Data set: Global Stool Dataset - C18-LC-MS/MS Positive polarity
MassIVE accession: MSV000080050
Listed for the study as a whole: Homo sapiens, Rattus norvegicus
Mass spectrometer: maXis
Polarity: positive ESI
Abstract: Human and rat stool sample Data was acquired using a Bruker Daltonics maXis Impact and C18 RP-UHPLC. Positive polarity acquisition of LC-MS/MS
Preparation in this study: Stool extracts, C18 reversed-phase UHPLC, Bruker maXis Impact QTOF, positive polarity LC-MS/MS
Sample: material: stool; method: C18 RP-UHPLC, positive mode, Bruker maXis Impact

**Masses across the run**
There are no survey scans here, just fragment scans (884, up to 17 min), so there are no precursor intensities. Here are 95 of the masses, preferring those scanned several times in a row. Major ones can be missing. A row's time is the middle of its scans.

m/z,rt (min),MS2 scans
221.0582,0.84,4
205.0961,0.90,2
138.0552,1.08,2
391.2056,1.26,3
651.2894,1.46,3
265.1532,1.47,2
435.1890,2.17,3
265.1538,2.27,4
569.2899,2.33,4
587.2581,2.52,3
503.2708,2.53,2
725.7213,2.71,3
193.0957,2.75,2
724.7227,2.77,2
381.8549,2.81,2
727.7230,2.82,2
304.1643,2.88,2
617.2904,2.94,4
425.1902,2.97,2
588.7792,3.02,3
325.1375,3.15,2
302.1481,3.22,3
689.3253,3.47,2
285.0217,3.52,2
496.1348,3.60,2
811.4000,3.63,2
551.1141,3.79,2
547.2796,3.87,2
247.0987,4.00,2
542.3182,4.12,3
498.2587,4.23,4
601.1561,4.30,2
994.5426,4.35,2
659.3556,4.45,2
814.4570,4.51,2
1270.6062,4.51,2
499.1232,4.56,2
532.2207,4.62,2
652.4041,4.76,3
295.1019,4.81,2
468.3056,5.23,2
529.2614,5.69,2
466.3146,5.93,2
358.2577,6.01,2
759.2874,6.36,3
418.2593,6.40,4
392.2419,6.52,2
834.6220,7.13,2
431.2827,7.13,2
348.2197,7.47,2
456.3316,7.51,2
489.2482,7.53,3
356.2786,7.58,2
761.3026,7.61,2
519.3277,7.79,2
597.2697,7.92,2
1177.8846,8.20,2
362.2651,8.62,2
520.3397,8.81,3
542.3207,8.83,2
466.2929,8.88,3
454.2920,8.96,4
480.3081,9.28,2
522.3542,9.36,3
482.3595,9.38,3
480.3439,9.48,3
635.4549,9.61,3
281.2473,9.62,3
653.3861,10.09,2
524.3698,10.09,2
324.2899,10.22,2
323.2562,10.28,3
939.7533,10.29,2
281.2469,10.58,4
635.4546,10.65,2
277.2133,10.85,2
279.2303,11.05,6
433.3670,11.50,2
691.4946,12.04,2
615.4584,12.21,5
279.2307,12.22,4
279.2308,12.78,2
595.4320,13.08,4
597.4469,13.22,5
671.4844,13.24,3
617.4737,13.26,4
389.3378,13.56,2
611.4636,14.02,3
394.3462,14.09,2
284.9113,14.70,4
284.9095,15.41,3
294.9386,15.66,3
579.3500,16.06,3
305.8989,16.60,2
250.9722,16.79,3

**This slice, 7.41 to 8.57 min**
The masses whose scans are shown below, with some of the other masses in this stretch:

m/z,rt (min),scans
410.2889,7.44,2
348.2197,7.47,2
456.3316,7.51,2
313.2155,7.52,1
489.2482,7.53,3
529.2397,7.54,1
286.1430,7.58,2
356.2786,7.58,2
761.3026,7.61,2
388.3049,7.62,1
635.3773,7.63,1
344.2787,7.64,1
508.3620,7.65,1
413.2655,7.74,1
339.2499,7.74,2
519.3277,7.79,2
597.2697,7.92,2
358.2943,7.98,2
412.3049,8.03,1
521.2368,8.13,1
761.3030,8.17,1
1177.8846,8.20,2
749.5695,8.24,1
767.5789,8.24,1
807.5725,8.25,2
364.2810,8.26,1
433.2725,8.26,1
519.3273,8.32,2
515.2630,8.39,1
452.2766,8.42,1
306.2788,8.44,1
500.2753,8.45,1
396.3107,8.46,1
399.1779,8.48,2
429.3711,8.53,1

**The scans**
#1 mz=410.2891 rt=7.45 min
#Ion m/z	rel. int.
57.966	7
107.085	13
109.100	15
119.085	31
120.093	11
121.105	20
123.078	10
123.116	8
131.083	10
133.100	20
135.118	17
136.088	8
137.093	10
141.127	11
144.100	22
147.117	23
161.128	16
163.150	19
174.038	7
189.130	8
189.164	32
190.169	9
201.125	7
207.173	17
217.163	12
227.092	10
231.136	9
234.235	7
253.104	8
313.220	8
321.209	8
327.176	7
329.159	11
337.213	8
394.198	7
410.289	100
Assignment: Ion formula probably C23H40NO5+.
Annotated peaks: 410.289 C23H40NO5+ (precursor); 253.104 C13H17O5+; 227.092 C11H15O5+; 207.173 C14H23O+; 201.125 C14H17O+; 189.164 C14H21+; 174.038 C6H8NO5+; 147.117 C11H15+; 144.100 C7H14NO2+; 141.127 C9H17O+; 135.118 C10H15+; 133.100 C10H13+; 123.116 C9H15+; 123.078 C8H11O+; 119.085 C9H11+; 109.100 C8H13+; 107.085 C8H11+

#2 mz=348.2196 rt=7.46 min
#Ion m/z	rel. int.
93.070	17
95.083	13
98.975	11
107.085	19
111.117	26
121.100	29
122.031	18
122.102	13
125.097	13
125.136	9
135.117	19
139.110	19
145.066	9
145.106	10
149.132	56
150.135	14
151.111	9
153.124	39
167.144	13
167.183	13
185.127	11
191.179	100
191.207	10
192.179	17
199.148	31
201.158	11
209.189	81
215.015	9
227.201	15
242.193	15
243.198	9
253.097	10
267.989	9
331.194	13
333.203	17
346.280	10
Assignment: Ion C17H34NO4S+, likely [M+H]+ of C17H33NO4S; structure open. This scan alone may not settle the call.
Annotated peaks: 331.194 C17H31O4S+ loss of NH3; 242.193 C14H28NS+; 227.201 C14H27O2+; 209.189 C14H25O+; 199.148 C15H19+; 191.179 C14H23+; 151.111 C10H15O+; 149.132 C11H17+; 145.066 C7H13OS+; 139.110 C9H15O+; 135.117 C10H15+; 125.097 C8H13O+; 121.100 C9H13+; 111.117 C8H15+; 107.085 C8H11+; 98.975 H3O4S+; 93.070 C7H9+
Possible structures for C17H33NO4S [M+H]+ (probability): CCCCCCCCCCCC(CC(=O)O)SCC(N)C(=O)O (in silico) 0.17; not listed 0.83

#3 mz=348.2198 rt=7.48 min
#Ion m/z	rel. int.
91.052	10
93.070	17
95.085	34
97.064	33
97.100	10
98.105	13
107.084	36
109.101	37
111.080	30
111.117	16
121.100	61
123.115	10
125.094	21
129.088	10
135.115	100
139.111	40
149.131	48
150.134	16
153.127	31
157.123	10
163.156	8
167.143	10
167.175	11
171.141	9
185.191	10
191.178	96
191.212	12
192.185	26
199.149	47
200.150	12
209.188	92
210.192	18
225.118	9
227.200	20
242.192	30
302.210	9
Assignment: Ion C17H34NO4S+, likely [M+H]+ of C17H33NO4S; structure open.
Annotated peaks: 227.200 C14H27O2+; 209.188 C14H25O+; 191.178 C14H23+; 185.191 C12H25O+; 167.143 C11H19O+; 157.123 C9H17O2+; 153.127 C10H17O+; 149.131 C11H17+; 139.111 C9H15O+; 135.115 C10H15+; 125.094 C8H13O+; 123.115 C9H15+; 121.100 C9H13+; 111.117 C8H15+; 111.080 C7H11O+; 109.101 C8H13+; 107.084 C8H11+; 97.100 C7H13+; 97.064 C6H9O+; 95.085 C7H11+; 93.070 C7H9+
Possible structures for C17H33NO4S [M+H]+ (probability): CCCCCCCCCCCC(CC(=O)O)SCC(N)C(=O)O (in silico) 0.19; not listed 0.81

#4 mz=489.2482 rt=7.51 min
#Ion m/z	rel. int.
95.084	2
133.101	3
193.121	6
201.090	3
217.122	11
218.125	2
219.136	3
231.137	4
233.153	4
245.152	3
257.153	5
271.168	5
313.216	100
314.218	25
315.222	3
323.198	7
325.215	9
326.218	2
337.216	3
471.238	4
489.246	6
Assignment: Ion formula probably C27H37O8+.
Annotated peaks: 489.246 C27H37O8+ (precursor); 325.215 C22H29O2+; 323.198 C22H27O2+; 313.216 C21H29O2+; 271.168 C18H23O2+; 257.153 C17H21O2+; 233.153 C15H21O2+; 217.122 C14H17O2+; 193.121 C12H17O2+

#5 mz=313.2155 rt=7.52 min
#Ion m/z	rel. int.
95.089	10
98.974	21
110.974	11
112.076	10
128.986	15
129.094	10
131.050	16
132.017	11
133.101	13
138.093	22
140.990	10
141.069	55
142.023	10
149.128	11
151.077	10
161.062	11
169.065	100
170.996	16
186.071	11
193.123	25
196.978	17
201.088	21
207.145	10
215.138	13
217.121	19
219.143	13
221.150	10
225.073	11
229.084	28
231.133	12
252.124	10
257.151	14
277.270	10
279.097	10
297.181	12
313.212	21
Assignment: Ion formula probably C21H29O2+. Some main peaks are unassigned, so the spectrum may be mixed.

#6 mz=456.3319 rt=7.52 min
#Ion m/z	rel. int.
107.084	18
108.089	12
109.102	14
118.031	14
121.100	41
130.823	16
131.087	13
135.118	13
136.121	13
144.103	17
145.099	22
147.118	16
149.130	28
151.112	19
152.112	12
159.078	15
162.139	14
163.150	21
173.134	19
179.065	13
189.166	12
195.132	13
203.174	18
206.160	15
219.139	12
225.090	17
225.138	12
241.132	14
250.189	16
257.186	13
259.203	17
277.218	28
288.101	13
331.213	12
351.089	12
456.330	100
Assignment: A weak lead: CAR 18:2;O2, C25H45NO6, [M+H]+. This scan alone may not settle the call.
Annotated peaks: 456.330 C25H46NO6+ (precursor); 331.213 C17H31O6+; 277.218 C18H29O2+; 225.090 C15H13O2+; 219.139 C14H19O2+; 173.134 C13H17+; 151.112 C10H15O+; 147.118 C11H15+; 144.103 C7H14NO2+; 131.087 C10H11+; 121.100 C9H13+; 109.102 C8H13+; 107.084 C8H11+

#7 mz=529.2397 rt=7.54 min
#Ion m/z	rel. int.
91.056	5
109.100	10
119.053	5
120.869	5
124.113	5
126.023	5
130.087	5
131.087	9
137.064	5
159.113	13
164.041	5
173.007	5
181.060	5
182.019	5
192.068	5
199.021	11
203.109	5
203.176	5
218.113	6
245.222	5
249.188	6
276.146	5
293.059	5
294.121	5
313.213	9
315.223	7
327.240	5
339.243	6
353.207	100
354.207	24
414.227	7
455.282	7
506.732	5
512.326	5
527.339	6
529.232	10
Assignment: Ion C27H38NaO9+, likely [M+Na]+ of C27H38O9; structure open. This scan alone may not settle the call.
Annotated peaks: 353.207 C21H30NaO3+; 199.021 C6H8NaO6+; 181.060 C11H10NaO+
Possible structures for C27H38O9 [M+Na]+ (probability): 11-Hydroxyprogesterone 11-glucuronide, CC(=O)C1CCC2C3CCC4=CC(=O)CCC4(C)C3C(OC3OC(C(=O)O)C(O)C(O)C3O)CC12C 0.15; not listed 0.85

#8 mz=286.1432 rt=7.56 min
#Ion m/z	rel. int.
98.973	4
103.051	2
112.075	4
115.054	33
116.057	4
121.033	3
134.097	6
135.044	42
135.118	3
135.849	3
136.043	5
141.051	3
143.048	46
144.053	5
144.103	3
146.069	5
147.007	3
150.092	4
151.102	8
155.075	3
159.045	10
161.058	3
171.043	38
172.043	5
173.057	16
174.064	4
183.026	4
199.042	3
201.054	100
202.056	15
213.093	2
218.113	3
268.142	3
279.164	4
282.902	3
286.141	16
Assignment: Formula C17H19NO3, ion [M+H]+. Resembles Piperine (O=C(C=CC=Cc1ccc2c(c1)OCO2)N1CCCCC1) but not peak for peak; possibly an isomer.
Annotated peaks: 286.141 C17H20NO3+ (precursor); 201.054 C12H9O3+ loss of C5H11N; 173.057 C11H9O2+; 171.043 C11H7O2+; 159.045 C10H7O2+; 150.092 C9H12NO+; 143.048 C10H7O+; 135.044 C8H7O2+; 134.097 C9H12N+; 115.054 C9H7+; 112.075 C6H10NO+

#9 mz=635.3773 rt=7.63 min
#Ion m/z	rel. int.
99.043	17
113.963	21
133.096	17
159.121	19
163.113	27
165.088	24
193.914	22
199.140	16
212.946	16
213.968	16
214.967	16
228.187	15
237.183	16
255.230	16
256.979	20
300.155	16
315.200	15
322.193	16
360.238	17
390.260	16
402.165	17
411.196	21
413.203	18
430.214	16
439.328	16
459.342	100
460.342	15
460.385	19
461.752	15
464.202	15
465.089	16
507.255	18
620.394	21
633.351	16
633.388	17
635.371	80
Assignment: Ion formula probably C33H56NaO10+. This scan alone may not settle the call.
Annotated peaks: 635.371 C33H56NaO10+ (precursor); 507.255 C25H40NaO9+; 459.342 C27H48NaO4+; 255.230 C16H31O2+; 165.088 C8H14NaO2+; 163.113 C11H15O+; 99.043 C5H7O2+

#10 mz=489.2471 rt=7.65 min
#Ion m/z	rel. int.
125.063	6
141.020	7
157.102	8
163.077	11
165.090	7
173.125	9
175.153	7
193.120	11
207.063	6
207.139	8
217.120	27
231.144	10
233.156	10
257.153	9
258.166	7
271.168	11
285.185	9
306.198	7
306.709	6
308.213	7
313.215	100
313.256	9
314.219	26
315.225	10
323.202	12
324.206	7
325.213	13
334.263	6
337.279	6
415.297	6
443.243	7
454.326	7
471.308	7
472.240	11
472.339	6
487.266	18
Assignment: Ion formula probably C27H37O8+.
Annotated peaks: 443.243 C26H35O6+ loss of CH2O2; 325.213 C22H29O2+; 313.215 C21H29O2+; 285.185 C19H25O2+; 271.168 C18H23O2+; 257.153 C17H21O2+; 217.120 C14H17O2+; 207.139 C13H19O2+; 207.063 C11H11O4+; 193.120 C12H17O2+; 165.090 C10H13O2+; 157.102 C12H13+

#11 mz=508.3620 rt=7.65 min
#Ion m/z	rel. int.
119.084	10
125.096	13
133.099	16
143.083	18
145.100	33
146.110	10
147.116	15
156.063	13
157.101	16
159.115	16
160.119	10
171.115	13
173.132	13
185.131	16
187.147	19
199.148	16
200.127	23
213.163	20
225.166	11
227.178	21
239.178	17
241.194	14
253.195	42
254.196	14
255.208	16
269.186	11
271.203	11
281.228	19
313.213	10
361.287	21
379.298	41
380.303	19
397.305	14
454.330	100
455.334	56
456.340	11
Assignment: Ion C29H50NO6+, likely [M+H]+ of C29H49NO6; structure open.
Annotated peaks: 455.334 C26H47O6+ loss of C3H3N; 454.330 C29H44NO3+ loss of 3 H2O; 397.305 C27H41O2+; 379.298 C27H39O+; 361.287 C27H37+; 271.203 C19H27O+; 255.208 C19H27+; 253.195 C19H25+; 241.194 C18H25+; 239.178 C18H23+; 227.178 C17H23+; 213.163 C16H21+; 200.127 C10H18NO3+; 199.148 C15H19+; 187.147 C14H19+; 185.131 C14H17+; 173.132 C13H17+; 171.115 C13H15+; 159.115 C12H15+; 157.101 C12H13+; 156.063 C7H10NO3+; 147.116 C11H15+; 145.100 C11H13+; 133.099 C10H13+; 125.096 C8H13O+; 119.084 C9H11+
Possible structures for C29H49NO6 [M+H]+ (probability): CC(CCCC(C)C1CCC2C3C(O)CC4CC(O)CCC4(C)C3CC(O)C12C)C(=O)NCC(=O)O (in silico) 0.16; not listed 0.84

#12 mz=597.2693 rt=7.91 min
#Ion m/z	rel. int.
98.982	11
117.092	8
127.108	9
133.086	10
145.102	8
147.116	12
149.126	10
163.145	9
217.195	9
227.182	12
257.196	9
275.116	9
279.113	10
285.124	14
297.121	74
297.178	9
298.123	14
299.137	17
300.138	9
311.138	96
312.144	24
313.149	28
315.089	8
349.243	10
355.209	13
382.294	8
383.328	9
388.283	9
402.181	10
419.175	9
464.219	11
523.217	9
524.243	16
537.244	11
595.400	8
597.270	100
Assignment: Ion C34H37N4O6+, likely [M+H]+ of C34H36N4O6; structure open. Likely class: Tetrapyrroles and derivatives. This scan alone may not settle the call.
Annotated peaks: 597.270 C34H37N4O6+ (precursor); 537.244 C32H33N4O4+ loss of C2H4O2; 524.243 C33H34NO5+ loss of CH3N3O; 523.217 C32H31N2O5+ loss of C2H6N2O; 313.149 C13H21N4O5+; 311.138 C18H19N2O3+; 300.138 C21H18NO+; 275.116 C18H15N2O+; 257.196 C12H25N4O2+; 217.195 C16H25+; 163.145 C7H19N2O2+; 147.116 C11H15+; 145.102 C11H13+; 117.092 C6H13O2+

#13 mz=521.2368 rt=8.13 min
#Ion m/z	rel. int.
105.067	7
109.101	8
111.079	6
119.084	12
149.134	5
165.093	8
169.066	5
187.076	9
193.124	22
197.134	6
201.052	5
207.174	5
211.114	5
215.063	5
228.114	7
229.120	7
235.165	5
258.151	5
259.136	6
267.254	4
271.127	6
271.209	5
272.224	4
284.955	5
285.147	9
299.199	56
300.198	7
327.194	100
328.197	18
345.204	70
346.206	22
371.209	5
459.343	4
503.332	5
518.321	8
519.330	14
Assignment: Ion C27H37O10+, likely [M+H]+ of C27H36O10; structure open.
Annotated peaks: 371.209 C19H31O7+; 345.204 C21H29O4+; 327.194 C21H27O3+; 299.199 C20H27O2+; 285.147 C18H21O3+; 229.120 C15H17O2+; 207.174 C14H23O+; 201.052 C12H9O3+; 197.134 C15H17+; 193.124 C12H17O2+; 187.076 C12H11O2+; 169.066 C12H9O+; 149.134 C11H17+; 119.084 C9H11+; 111.079 C7H11O+; 109.101 C8H13+
Possible structures for C27H36O10 [M+H]+ (probability): CCCCCc1cc(O)c2c(c1)OC(C)(C)C1CCC(C(=O)OC3OC(C(=O)O)C(O)C(O)C3O)=CC21 0.36; CCCCCc1cc(OC2OC(C(=O)O)C(O)C(O)C2O)c2c(c1)OC(C)(C)C1CCC(C(=O)O)=CC21 0.05; not listed 0.59

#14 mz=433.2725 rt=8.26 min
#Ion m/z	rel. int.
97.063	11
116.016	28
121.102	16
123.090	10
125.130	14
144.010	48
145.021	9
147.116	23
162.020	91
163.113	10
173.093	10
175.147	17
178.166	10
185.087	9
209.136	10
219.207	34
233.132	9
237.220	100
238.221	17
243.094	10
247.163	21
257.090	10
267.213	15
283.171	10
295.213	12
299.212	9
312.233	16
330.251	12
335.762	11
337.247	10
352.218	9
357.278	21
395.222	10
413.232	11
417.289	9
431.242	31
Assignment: Low-mass fragments fit 121.102 C9H13+. No confident formula. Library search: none.

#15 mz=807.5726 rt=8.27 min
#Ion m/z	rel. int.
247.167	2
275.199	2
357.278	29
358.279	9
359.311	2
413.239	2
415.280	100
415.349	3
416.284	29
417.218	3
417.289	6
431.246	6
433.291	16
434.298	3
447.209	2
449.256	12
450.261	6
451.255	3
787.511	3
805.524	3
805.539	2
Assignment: Ion formula C48H80NaO8+; adduct and structure open.
Annotated peaks: 449.256 C25H37O7+

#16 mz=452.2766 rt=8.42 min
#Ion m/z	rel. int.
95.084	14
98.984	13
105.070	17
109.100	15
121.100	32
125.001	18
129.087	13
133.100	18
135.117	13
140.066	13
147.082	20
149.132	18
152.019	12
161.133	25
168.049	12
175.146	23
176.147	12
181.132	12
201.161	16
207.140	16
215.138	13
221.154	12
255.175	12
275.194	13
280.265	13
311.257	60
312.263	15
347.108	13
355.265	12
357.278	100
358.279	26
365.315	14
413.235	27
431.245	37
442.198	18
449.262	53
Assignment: Fragments are those of a lysophosphatidylethanolamine. Mass fits LPE 16:1, C21H42NO7P, as [M+H]+.
Annotated peaks: 311.257 C19H35O3+; 280.265 C18H34NO+; 255.175 C18H23O+; 221.154 C14H21O2+; 175.146 C13H19+; 161.133 C12H17+; 149.132 C11H17+; 135.117 C10H15+; 133.100 C10H13+; 121.100 C9H13+; 109.100 C8H13+; 105.070 C8H9+; 98.984 H4O4P+; 95.084 C7H11+

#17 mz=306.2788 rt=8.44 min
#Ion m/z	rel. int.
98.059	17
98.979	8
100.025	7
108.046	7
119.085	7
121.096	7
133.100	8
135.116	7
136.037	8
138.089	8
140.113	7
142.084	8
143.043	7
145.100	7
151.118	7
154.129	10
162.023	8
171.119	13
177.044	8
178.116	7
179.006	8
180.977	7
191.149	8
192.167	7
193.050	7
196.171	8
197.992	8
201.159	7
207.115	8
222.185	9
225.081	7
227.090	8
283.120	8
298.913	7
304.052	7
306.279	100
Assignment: Ion formula probably C20H36NO+.

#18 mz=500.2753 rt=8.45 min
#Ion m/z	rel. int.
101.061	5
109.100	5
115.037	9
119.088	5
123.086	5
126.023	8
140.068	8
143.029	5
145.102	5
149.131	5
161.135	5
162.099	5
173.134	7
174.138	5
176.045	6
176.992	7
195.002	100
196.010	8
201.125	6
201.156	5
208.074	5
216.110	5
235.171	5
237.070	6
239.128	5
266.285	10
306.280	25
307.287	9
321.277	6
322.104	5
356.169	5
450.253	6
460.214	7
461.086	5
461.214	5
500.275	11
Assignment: A weak lead: LPE 18:2, C23H44NO7P, [M+Na]+. This spectrum alone may not be enough to confirm it.
Annotated peaks: 500.275 C23H44NNaO7P+ (precursor); 450.253 C19H42NNaO7P+ loss of C4H2; 306.280 C20H36NO+; 266.285 C18H36N+; 239.128 C13H19O4+; 235.171 C15H23O2+; 195.002 C3H9NaO6P+; 176.992 C3H7NaO5P+; 173.134 C13H17+; 145.102 C11H13+; 140.068 C5H11NNaO2+

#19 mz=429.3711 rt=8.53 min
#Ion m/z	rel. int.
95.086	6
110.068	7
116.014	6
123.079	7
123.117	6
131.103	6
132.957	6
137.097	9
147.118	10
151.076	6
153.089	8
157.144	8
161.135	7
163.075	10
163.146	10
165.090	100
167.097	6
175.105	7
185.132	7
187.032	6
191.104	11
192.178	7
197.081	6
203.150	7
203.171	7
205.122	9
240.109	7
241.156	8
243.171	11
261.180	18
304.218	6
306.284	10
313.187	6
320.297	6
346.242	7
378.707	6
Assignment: Ion formula probably C29H49O2+.
Annotated peaks: 243.171 C17H23O+; 205.122 C13H17O2+; 185.132 C14H17+; 165.090 C10H13O2+; 163.146 C12H19+; 163.075 C10H11O2+; 153.089 C9H13O2+; 151.076 C9H11O2+; 137.097 C9H13O+; 123.117 C9H15+; 123.079 C8H11O+; 95.086 C7H11+

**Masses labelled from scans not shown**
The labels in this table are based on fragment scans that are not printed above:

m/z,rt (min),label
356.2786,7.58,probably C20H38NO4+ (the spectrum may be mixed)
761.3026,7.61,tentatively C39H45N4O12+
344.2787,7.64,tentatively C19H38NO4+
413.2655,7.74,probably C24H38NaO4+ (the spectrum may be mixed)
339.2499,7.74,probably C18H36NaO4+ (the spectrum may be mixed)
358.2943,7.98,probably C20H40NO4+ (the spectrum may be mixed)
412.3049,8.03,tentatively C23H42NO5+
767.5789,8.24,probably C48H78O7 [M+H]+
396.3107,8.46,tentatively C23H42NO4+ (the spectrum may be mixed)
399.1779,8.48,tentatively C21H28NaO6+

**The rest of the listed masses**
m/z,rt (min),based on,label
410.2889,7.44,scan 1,tentatively C23H40NO5+
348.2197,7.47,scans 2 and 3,probably C17H33NO4S [M+H]+
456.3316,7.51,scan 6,"tentatively CAR 18:2;O2, C25H45NO6 [M+H]+"
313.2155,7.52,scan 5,tentatively C21H29O2+ (the spectrum may be mixed)
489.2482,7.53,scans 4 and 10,tentatively C27H37O8+
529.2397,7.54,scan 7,probably C27H38O9 [M+Na]+
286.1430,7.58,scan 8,"tentatively Piperine or an isomer, C17H19NO3 [M+H]+"
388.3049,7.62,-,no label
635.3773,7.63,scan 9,tentatively C33H56NaO10+
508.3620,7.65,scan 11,probably C29H49NO6 [M+H]+
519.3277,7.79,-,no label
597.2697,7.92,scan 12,probably C34H36N4O6 [M+H]+
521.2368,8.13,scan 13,probably C27H36O10 [M+H]+
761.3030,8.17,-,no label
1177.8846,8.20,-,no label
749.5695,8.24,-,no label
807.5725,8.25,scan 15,C48H80NaO8+
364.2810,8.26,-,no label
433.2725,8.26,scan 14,no label
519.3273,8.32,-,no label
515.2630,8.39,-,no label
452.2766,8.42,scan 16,"LPE 16:1, C21H42NO7P [M+H]+"
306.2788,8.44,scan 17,tentatively C20H36NO+
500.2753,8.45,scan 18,"tentatively LPE 18:2, C23H44NO7P [M+Na]+"
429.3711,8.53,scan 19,tentatively C29H49O2+